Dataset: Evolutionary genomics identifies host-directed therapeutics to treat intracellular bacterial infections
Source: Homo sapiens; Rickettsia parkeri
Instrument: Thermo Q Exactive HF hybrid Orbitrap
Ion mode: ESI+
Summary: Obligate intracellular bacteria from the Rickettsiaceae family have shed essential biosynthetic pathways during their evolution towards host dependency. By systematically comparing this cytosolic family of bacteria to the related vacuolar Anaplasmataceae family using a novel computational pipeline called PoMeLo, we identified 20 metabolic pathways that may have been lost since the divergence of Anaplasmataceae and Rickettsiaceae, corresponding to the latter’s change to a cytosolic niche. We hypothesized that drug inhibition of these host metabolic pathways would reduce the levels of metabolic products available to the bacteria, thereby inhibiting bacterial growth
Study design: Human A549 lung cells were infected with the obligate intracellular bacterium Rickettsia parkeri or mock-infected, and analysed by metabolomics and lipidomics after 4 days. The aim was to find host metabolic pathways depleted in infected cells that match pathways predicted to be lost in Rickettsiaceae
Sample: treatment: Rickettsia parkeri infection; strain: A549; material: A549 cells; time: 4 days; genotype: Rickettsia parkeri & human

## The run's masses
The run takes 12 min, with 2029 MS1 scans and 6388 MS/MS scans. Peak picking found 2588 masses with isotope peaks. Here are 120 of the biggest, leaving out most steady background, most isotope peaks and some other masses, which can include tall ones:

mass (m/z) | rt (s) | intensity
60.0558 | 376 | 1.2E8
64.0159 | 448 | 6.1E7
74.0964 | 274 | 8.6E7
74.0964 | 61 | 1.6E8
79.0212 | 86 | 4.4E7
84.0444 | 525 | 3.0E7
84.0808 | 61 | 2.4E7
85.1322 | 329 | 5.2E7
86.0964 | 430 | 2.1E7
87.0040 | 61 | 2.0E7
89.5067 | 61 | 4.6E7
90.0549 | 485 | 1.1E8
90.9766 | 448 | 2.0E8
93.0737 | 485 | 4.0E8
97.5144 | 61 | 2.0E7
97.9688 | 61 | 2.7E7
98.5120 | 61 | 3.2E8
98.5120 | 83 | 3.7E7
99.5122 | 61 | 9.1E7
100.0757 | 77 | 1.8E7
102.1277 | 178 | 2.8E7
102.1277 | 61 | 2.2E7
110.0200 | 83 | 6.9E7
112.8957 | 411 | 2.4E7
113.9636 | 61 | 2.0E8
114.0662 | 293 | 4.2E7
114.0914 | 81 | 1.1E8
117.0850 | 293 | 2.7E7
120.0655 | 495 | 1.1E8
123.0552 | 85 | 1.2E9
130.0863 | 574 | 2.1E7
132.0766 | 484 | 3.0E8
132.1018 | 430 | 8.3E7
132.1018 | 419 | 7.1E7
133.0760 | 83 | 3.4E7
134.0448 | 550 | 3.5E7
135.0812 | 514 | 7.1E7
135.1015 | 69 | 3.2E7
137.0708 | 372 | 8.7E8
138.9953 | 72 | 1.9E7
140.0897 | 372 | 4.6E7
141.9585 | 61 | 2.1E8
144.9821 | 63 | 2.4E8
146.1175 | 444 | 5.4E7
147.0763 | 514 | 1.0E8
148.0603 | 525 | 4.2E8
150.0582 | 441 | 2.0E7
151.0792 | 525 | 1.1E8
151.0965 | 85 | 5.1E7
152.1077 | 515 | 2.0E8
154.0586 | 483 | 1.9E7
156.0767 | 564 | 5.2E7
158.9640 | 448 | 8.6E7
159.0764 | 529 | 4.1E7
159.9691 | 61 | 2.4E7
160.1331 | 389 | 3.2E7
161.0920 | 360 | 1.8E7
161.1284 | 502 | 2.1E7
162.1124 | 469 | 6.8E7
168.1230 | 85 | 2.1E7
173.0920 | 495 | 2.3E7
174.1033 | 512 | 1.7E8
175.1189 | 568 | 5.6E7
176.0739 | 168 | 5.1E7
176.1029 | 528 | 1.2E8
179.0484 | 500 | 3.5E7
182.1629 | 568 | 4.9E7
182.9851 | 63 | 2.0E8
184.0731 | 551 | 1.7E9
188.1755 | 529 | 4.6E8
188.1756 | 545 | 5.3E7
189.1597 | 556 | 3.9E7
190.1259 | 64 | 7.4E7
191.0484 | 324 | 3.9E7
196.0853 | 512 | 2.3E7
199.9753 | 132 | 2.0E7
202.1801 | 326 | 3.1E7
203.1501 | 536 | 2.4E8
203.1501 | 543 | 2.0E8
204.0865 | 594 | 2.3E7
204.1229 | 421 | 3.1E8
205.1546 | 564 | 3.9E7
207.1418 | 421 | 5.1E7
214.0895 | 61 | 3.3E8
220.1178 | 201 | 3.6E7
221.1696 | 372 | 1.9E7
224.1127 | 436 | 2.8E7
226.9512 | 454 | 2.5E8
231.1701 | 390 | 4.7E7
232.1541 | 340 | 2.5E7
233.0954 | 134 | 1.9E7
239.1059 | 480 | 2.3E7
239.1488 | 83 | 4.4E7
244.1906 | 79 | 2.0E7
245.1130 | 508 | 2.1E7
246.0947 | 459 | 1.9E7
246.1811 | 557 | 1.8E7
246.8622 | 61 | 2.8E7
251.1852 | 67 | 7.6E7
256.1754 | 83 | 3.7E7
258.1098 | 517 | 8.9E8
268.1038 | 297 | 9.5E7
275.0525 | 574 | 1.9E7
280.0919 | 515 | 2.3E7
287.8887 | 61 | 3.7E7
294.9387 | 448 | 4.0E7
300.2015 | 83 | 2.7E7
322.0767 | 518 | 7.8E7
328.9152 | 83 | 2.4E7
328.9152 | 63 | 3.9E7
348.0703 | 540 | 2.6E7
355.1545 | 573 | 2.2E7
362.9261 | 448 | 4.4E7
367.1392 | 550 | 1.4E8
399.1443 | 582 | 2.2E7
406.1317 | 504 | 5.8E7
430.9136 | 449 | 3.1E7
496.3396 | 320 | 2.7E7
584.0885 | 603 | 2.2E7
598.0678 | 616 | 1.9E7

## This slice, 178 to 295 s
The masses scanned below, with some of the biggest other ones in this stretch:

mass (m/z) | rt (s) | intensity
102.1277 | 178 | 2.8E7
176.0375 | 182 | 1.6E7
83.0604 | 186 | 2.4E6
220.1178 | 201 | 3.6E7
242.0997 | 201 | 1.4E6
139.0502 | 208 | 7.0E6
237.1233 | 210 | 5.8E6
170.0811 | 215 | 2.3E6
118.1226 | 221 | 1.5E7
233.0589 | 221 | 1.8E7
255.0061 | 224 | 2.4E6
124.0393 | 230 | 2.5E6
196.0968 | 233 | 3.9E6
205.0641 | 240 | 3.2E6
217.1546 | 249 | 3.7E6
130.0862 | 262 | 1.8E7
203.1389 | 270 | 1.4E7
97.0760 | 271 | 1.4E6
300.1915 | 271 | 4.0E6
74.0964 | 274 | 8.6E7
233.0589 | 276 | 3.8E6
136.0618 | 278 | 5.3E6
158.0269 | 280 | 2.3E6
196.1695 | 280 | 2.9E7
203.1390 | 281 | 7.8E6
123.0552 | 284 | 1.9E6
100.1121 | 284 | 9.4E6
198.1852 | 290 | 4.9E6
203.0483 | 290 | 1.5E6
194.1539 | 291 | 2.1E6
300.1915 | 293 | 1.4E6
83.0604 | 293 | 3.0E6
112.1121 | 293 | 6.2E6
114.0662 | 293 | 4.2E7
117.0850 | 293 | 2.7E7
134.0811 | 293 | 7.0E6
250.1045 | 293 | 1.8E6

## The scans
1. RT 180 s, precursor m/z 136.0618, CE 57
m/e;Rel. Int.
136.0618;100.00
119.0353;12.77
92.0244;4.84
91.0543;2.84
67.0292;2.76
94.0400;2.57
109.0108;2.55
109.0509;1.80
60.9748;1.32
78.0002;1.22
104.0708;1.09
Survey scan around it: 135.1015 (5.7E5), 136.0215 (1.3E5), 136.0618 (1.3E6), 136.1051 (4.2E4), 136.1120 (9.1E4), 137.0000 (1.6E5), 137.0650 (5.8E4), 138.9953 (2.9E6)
The ion is C5H6N5+. Confidence 1.00. Likely class: Imidazopyrimidines.
Annotated peaks:
67.0292: C3H3N2+ loss of C2H3N3
92.0244: C4H2N3+ loss of CH4N2
94.0400: C4H4N3+ loss of CH2N2
109.0509: C4H5N4+ loss of HCN
119.0353: C5H3N4+ loss of NH3
136.0618: C5H6N5+ precursor

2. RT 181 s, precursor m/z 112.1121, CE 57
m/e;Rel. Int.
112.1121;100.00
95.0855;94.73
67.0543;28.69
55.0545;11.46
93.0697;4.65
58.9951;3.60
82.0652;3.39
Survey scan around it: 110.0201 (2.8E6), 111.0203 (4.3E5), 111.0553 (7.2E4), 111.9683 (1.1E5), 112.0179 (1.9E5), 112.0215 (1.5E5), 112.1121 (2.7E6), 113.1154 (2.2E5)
The ion is C7H14N+. Confidence 1.00.
Annotated peaks:
55.0545: C4H7+ loss of C3H7N
67.0543: C5H7+ loss of C2H7N
95.0855: C7H11+ loss of NH3
112.1121: C7H14N+ precursor

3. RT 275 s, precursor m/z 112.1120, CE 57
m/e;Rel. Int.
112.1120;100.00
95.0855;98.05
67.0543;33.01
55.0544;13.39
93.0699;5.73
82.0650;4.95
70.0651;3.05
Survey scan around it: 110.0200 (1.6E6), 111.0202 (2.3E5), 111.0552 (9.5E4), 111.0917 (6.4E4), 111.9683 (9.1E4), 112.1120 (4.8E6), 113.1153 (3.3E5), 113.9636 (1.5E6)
The ion is C7H14N+. Confidence 1.00.
Annotated peaks:
55.0544: C4H7+ loss of C3H7N
67.0543: C5H7+ loss of C2H7N
82.0650: C5H8N+ loss of C2H6
95.0855: C7H11+ loss of NH3
112.1120: C7H14N+ precursor

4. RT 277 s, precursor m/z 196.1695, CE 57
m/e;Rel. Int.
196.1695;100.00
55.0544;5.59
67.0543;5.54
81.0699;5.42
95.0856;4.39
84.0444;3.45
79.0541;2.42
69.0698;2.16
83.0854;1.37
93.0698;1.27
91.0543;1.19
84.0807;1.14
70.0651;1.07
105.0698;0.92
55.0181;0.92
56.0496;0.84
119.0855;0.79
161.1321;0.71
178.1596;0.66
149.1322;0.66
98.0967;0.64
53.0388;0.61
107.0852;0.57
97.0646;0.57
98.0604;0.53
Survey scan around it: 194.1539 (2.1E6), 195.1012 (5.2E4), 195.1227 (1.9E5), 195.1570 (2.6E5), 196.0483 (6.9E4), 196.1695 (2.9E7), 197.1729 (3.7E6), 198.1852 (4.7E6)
C12H22NO+; most likely C12H21NO as [M+H]+. No structure assigned. Confidence 0.74.
Annotated peaks:
53.0388: C4H5+
55.0181: C3H3O+
55.0544: C4H7+
56.0496: C3H6N+
67.0543: C5H7+
69.0698: C5H9+
70.0651: C4H8N+
79.0541: C6H7+
81.0699: C6H9+
83.0854: C6H11+
84.0444: C4H6NO+
84.0807: C5H10N+
91.0543: C7H7+
93.0698: C7H9+
95.0856: C7H11+
97.0646: C6H9O+ loss of C6H13N
98.0604: C5H8NO+ loss of C7H14
98.0967: C6H12N+ loss of C6H10O
105.0698: C8H9+
107.0852: C8H11+ loss of C4H11NO
119.0855: C9H11+
149.1322: C11H17+ loss of CH5NO
161.1321: C12H17+ loss of H2O + NH3
178.1596: C12H20N+ loss of H2O
196.1695: C12H22NO+ precursor
Ranked candidates for C12H21NO [M+H]+:
5-[(E)-oct-1-enyl]pyrrolidin-2-one, CCCCCCC=CC1CCC(=O)N1, p=0.16
not listed, p=0.84

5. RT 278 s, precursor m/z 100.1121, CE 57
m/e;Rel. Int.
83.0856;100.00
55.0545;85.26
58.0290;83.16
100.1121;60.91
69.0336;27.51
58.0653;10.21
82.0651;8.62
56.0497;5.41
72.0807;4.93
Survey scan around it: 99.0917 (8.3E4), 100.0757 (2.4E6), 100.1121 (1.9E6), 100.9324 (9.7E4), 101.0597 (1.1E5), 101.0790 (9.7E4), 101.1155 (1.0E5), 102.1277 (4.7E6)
C6H13N, seen as [M+H]+. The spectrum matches Cyclohexylamine, NC1CCCCC1 (MSI level 2). (Organonitrogen compounds).
Annotated peaks:
55.0545: C4H7+ loss of C2H7N
83.0856: C6H11+ loss of NH3
100.1121: C6H14N+ precursor

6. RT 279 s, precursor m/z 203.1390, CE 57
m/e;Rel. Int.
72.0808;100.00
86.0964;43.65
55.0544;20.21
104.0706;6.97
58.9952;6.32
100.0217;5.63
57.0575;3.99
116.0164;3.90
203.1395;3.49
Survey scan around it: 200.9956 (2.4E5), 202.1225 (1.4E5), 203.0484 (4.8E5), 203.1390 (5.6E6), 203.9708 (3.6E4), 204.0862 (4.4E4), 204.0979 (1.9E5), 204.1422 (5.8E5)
The ion is C9H19N2O3+. Confidence 1.00. Likely class: Carboxylic acids and derivatives.
Annotated peaks:
55.0544: C4H7+
72.0808: C4H10N+
86.0964: C5H12N+
104.0706: C4H10NO2+ loss of C5H9NO
203.1395: C9H19N2O3+ precursor

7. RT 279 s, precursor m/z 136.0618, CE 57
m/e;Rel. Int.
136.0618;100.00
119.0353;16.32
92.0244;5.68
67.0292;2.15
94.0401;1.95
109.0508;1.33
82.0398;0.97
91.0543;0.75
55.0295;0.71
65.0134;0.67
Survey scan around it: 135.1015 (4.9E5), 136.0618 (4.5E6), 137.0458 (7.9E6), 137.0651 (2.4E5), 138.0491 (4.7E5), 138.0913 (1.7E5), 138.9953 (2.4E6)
The ion is C5H6N5+. Confidence 1.00. Likely class: Imidazopyrimidines. May be an in-source fragment.
Annotated peaks:
55.0295: C2H3N2+ loss of C3H3N3
65.0134: C3HN2+ loss of C2H5N3
67.0292: C3H3N2+ loss of C2H3N3
82.0398: C3H4N3+ loss of C2H2N2
92.0244: C4H2N3+ loss of CH4N2
94.0401: C4H4N3+ loss of CH2N2
109.0508: C4H5N4+ loss of HCN
119.0353: C5H3N4+ loss of NH3
136.0618: C5H6N5+ precursor

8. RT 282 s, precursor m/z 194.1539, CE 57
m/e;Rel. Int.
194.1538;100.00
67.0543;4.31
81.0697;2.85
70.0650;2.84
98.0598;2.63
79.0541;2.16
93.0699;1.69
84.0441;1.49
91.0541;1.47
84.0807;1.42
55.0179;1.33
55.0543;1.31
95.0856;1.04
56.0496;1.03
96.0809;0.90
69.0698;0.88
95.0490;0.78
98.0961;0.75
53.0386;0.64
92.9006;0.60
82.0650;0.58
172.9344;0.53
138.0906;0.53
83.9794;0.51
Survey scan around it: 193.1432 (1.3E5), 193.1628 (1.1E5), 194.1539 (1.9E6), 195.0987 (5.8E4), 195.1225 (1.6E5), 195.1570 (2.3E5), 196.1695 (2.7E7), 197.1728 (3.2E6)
C12H20NO+; most likely C12H19NO as [M+H]+. No structure assigned. Confidence 0.86.
Annotated peaks:
53.0386: C4H5+
55.0179: C3H3O+
55.0543: C4H7+
56.0496: C3H6N+
67.0543: C5H7+
69.0698: C5H9+
70.0650: C4H8N+
79.0541: C6H7+
81.0697: C6H9+
82.0650: C5H8N+
84.0441: C4H6NO+
84.0807: C5H10N+
91.0541: C7H7+
93.0699: C7H9+
95.0490: C6H7O+ loss of C6H13N
95.0856: C7H11+ loss of C5H9NO
96.0809: C6H10N+ loss of C6H10O
98.0598: C5H8NO+ loss of C7H12
98.0961: C6H12N+ loss of C6H8O
138.0906: C8H12NO+ loss of C4H8
194.1538: C12H20NO+ precursor
Ranked candidates for C12H19NO [M+H]+:
1-azatricyclo[7.3.1.05,13]tridecan-2-one, O=C1CCC2CCCC3CCCN1C32, p=0.15
4-methyl-9-azatricyclo[7.3.0.03,5]dodecan-8-one, CC1C2CCC(=O)N3CCCC3CC12, p=0.06
C=CCC1CCCC(=O)N2CCCC12, p=0.05
not listed, p=0.74

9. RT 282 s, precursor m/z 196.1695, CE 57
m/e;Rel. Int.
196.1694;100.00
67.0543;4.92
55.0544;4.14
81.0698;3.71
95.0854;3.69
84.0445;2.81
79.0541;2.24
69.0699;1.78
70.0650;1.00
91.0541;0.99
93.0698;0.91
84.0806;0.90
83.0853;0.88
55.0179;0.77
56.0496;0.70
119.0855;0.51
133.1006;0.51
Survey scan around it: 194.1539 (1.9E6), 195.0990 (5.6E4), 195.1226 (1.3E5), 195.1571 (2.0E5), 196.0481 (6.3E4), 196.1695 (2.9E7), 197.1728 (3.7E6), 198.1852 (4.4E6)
C12H22NO+; most likely C12H21NO as [M+H]+. No structure assigned. Confidence 0.75.
Annotated peaks:
55.0179: C3H3O+
55.0544: C4H7+
56.0496: C3H6N+
67.0543: C5H7+
69.0699: C5H9+
70.0650: C4H8N+
79.0541: C6H7+
81.0698: C6H9+
83.0853: C6H11+
84.0445: C4H6NO+
84.0806: C5H10N+
91.0541: C7H7+
93.0698: C7H9+
95.0854: C7H11+
119.0855: C9H11+
133.1006: C10H13+
196.1694: C12H22NO+ precursor
Ranked candidates for C12H21NO [M+H]+:
5-[(E)-oct-1-enyl]pyrrolidin-2-one, CCCCCCC=CC1CCC(=O)N1, p=0.17
not listed, p=0.83

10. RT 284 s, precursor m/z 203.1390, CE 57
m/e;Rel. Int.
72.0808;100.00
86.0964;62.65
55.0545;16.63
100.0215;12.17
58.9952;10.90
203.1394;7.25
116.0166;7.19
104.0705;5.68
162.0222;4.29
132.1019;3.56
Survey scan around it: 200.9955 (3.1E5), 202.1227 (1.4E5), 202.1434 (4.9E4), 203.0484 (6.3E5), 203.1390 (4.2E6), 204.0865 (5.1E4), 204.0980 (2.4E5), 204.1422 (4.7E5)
The ion is C9H19N2O3+. Confidence 1.00. Likely class: Carboxylic acids and derivatives.
Annotated peaks:
55.0545: C4H7+
72.0808: C4H10N+
86.0964: C5H12N+
104.0705: C4H10NO2+ loss of C5H9NO
203.1394: C9H19N2O3+ precursor

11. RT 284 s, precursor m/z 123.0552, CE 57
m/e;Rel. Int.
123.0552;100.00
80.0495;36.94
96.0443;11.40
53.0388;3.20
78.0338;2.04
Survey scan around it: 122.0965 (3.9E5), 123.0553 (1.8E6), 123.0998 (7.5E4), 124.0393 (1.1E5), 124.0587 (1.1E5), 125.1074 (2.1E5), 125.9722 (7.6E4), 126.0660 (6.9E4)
C6H6N2O, seen as [M+H]+. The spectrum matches Nicotinamide, NC(=O)c1cccnc1 (MSI level 2). (Organoheterocyclic compounds / Pyridines and derivatives).
Annotated peaks:
53.0388: C4H5+ loss of C2H2N2O
78.0338: C5H4N+ loss of CH3NO
80.0495: C5H6N+ loss of HNCO
96.0443: C5H6NO+ loss of HCN
123.0552: C6H7N2O+ precursor

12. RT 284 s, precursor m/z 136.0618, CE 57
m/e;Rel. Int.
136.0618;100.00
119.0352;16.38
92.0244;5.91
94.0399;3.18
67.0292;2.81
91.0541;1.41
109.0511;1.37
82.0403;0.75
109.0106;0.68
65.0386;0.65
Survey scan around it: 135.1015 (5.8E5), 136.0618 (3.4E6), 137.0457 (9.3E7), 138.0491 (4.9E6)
The ion is C5H6N5+. Confidence 1.00. Likely class: Imidazopyrimidines. May be an in-source fragment.
Annotated peaks:
67.0292: C3H3N2+ loss of C2H3N3
82.0403: C3H4N3+ loss of C2H2N2
92.0244: C4H2N3+ loss of CH4N2
94.0399: C4H4N3+ loss of CH2N2
109.0511: C4H5N4+ loss of HCN
119.0352: C5H3N4+ loss of NH3
136.0618: C5H6N5+ precursor

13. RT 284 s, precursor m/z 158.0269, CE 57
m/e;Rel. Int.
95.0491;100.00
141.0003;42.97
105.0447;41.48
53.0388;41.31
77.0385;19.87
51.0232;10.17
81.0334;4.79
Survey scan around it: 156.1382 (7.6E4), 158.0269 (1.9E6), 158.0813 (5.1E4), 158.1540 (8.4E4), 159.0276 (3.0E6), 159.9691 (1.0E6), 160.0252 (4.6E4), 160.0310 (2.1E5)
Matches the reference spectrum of Benzenesulfonamide. Formula C6H7NO2S, ion [M+H]+, structure S(=N)(=O)(O)c1ccccc1.
Annotated peaks:
51.0232: C4H3+
53.0388: C4H5+
77.0385: C6H5+ phenyl
81.0334: C5H5O+ loss of CH3NOS
95.0491: C6H7O+ loss of HNOS
141.0003: C6H5O2S+ loss of NH3

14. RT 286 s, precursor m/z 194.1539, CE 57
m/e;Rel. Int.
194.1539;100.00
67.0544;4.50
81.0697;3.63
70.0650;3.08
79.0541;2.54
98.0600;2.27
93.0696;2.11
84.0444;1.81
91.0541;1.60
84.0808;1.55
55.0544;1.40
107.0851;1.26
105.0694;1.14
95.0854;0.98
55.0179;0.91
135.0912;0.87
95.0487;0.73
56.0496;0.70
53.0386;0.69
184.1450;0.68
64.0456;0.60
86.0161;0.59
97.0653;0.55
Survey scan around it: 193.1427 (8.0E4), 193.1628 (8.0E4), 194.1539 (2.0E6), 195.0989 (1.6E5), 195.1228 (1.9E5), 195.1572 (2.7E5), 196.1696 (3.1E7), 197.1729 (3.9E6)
C12H20NO+; most likely C12H19NO as [M+H]+. No structure assigned. Confidence 0.85.
Annotated peaks:
53.0386: C4H5+
55.0179: C3H3O+
55.0544: C4H7+
56.0496: C3H6N+
67.0544: C5H7+
70.0650: C4H8N+
79.0541: C6H7+
81.0697: C6H9+
84.0444: C4H6NO+
84.0808: C5H10N+
91.0541: C7H7+
93.0696: C7H9+
95.0487: C6H7O+ loss of C6H13N
95.0854: C7H11+ loss of C5H9NO
97.0653: C6H9O+ loss of C6H11N
98.0600: C5H8NO+ loss of C7H12
105.0694: C8H9+ loss of C4H11NO
107.0851: C8H11+ loss of C4H9NO
194.1539: C12H20NO+ precursor
Ranked candidates for C12H19NO [M+H]+:
1-azatricyclo[7.3.1.05,13]tridecan-2-one, O=C1CCC2CCCC3CCCN1C32, p=0.15
4-methyl-9-azatricyclo[7.3.0.03,5]dodecan-8-one, CC1C2CCC(=O)N3CCCC3CC12, p=0.06
C=CCC1CCCC(=O)N2CCCC12, p=0.05
not listed, p=0.74

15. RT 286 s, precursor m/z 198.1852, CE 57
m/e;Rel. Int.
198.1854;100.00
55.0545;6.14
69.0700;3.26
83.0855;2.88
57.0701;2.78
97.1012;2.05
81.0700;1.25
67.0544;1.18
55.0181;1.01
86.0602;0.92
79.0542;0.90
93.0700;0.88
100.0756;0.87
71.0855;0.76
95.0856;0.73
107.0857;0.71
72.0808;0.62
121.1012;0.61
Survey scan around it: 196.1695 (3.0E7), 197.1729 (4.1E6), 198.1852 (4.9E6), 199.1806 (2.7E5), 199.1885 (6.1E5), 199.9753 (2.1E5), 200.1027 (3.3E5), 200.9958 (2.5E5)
[M+H]+, C12H23NO, O=C1CCCCCCCCCCCN1, Azacyclotridecan-2-one [level 2] The isomer N-Octyl-2-pyrrolidone (CCCCCCCCN1CCCC1=O) fits about as well.
Annotated peaks:
55.0545: C4H7+
57.0701: C4H9+
67.0544: C5H7+
69.0700: C5H9+
71.0855: C5H11+
72.0808: C4H10N+
79.0542: C6H7+
81.0700: C6H9+
83.0855: C6H11+
86.0602: C4H8NO+
93.0700: C7H9+
95.0856: C7H11+
97.1012: C7H13+
100.0756: C5H10NO+ loss of C7H14
107.0857: C8H11+
121.1012: C9H13+
198.1854: C12H24NO+ precursor

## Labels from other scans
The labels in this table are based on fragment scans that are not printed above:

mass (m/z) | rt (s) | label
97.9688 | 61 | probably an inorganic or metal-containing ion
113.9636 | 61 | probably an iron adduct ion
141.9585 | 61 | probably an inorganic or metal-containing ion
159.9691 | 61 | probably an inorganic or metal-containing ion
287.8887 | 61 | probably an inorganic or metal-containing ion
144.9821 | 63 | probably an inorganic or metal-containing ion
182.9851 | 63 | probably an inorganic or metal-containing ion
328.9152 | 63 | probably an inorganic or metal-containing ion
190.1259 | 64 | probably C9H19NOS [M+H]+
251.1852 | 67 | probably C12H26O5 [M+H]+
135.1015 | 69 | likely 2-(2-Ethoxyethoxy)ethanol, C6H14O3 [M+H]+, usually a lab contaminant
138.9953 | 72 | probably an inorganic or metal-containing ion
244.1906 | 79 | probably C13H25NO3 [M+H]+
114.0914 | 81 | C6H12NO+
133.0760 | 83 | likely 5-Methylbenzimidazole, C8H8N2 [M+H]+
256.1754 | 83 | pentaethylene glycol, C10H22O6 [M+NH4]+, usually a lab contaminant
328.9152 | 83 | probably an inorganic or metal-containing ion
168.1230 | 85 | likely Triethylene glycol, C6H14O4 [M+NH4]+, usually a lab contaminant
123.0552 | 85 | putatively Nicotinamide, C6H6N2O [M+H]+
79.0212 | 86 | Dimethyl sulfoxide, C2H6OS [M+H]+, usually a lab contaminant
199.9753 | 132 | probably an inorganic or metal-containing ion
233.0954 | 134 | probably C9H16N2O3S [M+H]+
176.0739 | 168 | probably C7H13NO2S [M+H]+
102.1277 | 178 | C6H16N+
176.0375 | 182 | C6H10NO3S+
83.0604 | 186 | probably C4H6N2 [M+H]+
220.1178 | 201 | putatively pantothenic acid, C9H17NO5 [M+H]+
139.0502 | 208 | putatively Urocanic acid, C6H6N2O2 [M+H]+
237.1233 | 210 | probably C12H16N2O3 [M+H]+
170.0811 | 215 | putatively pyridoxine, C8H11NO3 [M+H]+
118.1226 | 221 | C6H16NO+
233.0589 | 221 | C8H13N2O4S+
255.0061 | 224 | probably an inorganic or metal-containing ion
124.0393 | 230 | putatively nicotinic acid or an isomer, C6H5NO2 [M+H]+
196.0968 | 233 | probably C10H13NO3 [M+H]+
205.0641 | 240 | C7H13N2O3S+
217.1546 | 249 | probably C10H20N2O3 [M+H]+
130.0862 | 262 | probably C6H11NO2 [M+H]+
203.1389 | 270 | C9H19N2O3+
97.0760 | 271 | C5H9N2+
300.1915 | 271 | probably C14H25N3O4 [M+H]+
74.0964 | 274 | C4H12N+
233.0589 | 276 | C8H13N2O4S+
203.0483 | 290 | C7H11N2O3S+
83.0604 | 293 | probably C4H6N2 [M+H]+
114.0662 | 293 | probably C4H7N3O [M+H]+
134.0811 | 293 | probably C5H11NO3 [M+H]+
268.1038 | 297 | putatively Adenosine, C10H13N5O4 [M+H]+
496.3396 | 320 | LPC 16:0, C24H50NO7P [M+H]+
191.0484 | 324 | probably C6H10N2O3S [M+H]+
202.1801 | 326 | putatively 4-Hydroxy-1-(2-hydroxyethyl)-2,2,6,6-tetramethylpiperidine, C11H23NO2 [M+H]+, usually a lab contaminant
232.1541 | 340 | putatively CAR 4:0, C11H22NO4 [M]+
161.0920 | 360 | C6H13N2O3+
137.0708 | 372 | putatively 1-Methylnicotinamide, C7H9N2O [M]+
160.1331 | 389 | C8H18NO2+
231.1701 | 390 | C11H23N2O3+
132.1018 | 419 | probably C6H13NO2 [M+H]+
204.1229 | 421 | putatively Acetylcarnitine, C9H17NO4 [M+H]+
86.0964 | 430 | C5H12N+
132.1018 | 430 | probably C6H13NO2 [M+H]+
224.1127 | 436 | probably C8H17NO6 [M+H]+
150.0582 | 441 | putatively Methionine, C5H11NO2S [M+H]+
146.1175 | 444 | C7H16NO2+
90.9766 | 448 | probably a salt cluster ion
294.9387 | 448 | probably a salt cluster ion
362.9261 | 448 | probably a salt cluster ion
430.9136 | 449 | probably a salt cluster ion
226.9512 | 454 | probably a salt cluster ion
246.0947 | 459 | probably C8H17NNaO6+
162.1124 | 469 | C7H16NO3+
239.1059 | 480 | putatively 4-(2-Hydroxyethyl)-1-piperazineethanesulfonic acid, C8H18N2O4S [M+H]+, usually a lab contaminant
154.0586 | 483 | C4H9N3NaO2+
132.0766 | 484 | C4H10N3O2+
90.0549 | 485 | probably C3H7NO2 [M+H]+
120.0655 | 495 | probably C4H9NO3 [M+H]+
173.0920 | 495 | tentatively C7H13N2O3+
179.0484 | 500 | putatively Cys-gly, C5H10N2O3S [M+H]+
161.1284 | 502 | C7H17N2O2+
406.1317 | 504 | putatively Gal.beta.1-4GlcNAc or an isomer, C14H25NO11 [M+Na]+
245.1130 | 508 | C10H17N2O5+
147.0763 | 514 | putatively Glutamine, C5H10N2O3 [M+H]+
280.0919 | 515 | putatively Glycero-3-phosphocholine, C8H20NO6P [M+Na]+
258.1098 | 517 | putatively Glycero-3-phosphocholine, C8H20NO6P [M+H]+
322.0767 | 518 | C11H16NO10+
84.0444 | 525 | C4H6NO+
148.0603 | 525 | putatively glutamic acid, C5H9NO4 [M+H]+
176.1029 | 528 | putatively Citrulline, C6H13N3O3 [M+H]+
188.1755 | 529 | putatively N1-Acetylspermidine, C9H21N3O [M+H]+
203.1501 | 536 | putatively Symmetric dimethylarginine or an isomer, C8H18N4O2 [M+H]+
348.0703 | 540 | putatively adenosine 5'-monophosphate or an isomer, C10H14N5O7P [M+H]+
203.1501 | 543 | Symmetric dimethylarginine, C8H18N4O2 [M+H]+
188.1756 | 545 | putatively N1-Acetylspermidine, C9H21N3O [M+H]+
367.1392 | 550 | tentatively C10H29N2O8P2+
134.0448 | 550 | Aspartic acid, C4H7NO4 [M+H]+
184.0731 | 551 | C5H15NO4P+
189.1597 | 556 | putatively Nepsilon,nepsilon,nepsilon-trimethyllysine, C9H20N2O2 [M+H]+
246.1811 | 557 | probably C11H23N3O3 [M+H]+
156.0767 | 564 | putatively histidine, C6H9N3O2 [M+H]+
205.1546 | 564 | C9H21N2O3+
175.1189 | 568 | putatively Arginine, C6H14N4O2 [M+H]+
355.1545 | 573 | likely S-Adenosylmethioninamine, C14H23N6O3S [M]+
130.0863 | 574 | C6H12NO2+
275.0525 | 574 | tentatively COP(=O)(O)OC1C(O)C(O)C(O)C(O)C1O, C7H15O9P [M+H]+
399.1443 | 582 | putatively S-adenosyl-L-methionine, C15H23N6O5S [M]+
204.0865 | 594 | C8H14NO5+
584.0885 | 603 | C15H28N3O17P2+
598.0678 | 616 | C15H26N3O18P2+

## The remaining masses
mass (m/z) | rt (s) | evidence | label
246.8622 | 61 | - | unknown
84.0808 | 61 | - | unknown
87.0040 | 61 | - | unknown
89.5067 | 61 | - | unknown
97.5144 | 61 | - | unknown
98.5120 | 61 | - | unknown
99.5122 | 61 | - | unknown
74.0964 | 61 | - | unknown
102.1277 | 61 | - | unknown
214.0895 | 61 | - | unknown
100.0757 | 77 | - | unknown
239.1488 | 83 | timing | probably [M+H]+ of the molecule that gives 256.1754 (pentaethylene glycol), usually a lab contaminant
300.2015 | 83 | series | likely an ethoxylated polymer, in a series 44.026 Da apart in neutral mass
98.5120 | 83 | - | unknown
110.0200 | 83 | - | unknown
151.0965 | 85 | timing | probably [M+H]+ of the molecule that gives 168.1230 (likely Triethylene glycol), usually a lab contaminant
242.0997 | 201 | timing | probably [M+Na]+ of the molecule that gives 220.1178 (putatively pantothenic acid)
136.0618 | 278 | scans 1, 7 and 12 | C5H6N5+
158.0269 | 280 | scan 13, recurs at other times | putatively Benzenesulfonamide, C6H7NO2S [M+H]+ (perhaps background, or a peak's tail)
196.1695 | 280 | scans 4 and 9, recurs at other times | probably C12H21NO [M+H]+ (perhaps background, or a peak's tail)
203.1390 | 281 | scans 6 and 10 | C9H19N2O3+
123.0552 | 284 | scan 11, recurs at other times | putatively Nicotinamide, C6H6N2O [M+H]+ (perhaps background, or a peak's tail)
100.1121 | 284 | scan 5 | putatively Cyclohexylamine, C6H13N [M+H]+, usually a lab contaminant
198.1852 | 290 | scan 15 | putatively Azacyclotridecan-2-one or an isomer, C12H23NO [M+H]+, usually a lab contaminant
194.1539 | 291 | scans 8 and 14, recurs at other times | probably C12H19NO [M+H]+ (perhaps background, or a peak's tail)
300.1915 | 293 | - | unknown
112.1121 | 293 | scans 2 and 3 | C7H14N+
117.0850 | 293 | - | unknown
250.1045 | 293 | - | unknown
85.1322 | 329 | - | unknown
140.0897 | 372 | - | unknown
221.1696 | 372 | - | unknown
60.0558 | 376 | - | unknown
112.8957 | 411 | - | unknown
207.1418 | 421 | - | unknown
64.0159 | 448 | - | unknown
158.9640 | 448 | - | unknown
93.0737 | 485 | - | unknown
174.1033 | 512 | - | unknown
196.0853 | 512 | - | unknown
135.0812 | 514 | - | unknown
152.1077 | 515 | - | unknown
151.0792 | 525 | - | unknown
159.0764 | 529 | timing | probably [M+H-NH3]+ of the molecule that gives 176.1029 (putatively Citrulline)
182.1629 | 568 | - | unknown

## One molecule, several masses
- At 83 s, 2 masses probably come from one molecule, pentaethylene glycol (C10H22O6), usually a lab contaminant: 256.1754 [M+NH4]+ and 239.1488 [M+H]+.
- At 85 s, 2 masses probably come from one molecule, likely Triethylene glycol (C6H14O4), usually a lab contaminant: 168.1230 [M+NH4]+ and 151.0965 [M+H]+.
- At 201 s, 2 masses probably come from one molecule, putatively pantothenic acid (C9H17NO5): 220.1178 [M+H]+ and 242.0997 [M+Na]+.
- At 528 s, 2 masses probably come from one molecule, putatively Citrulline (C6H13N3O3): 176.1029 [M+H]+ and 159.0764 [M+H-NH3]+.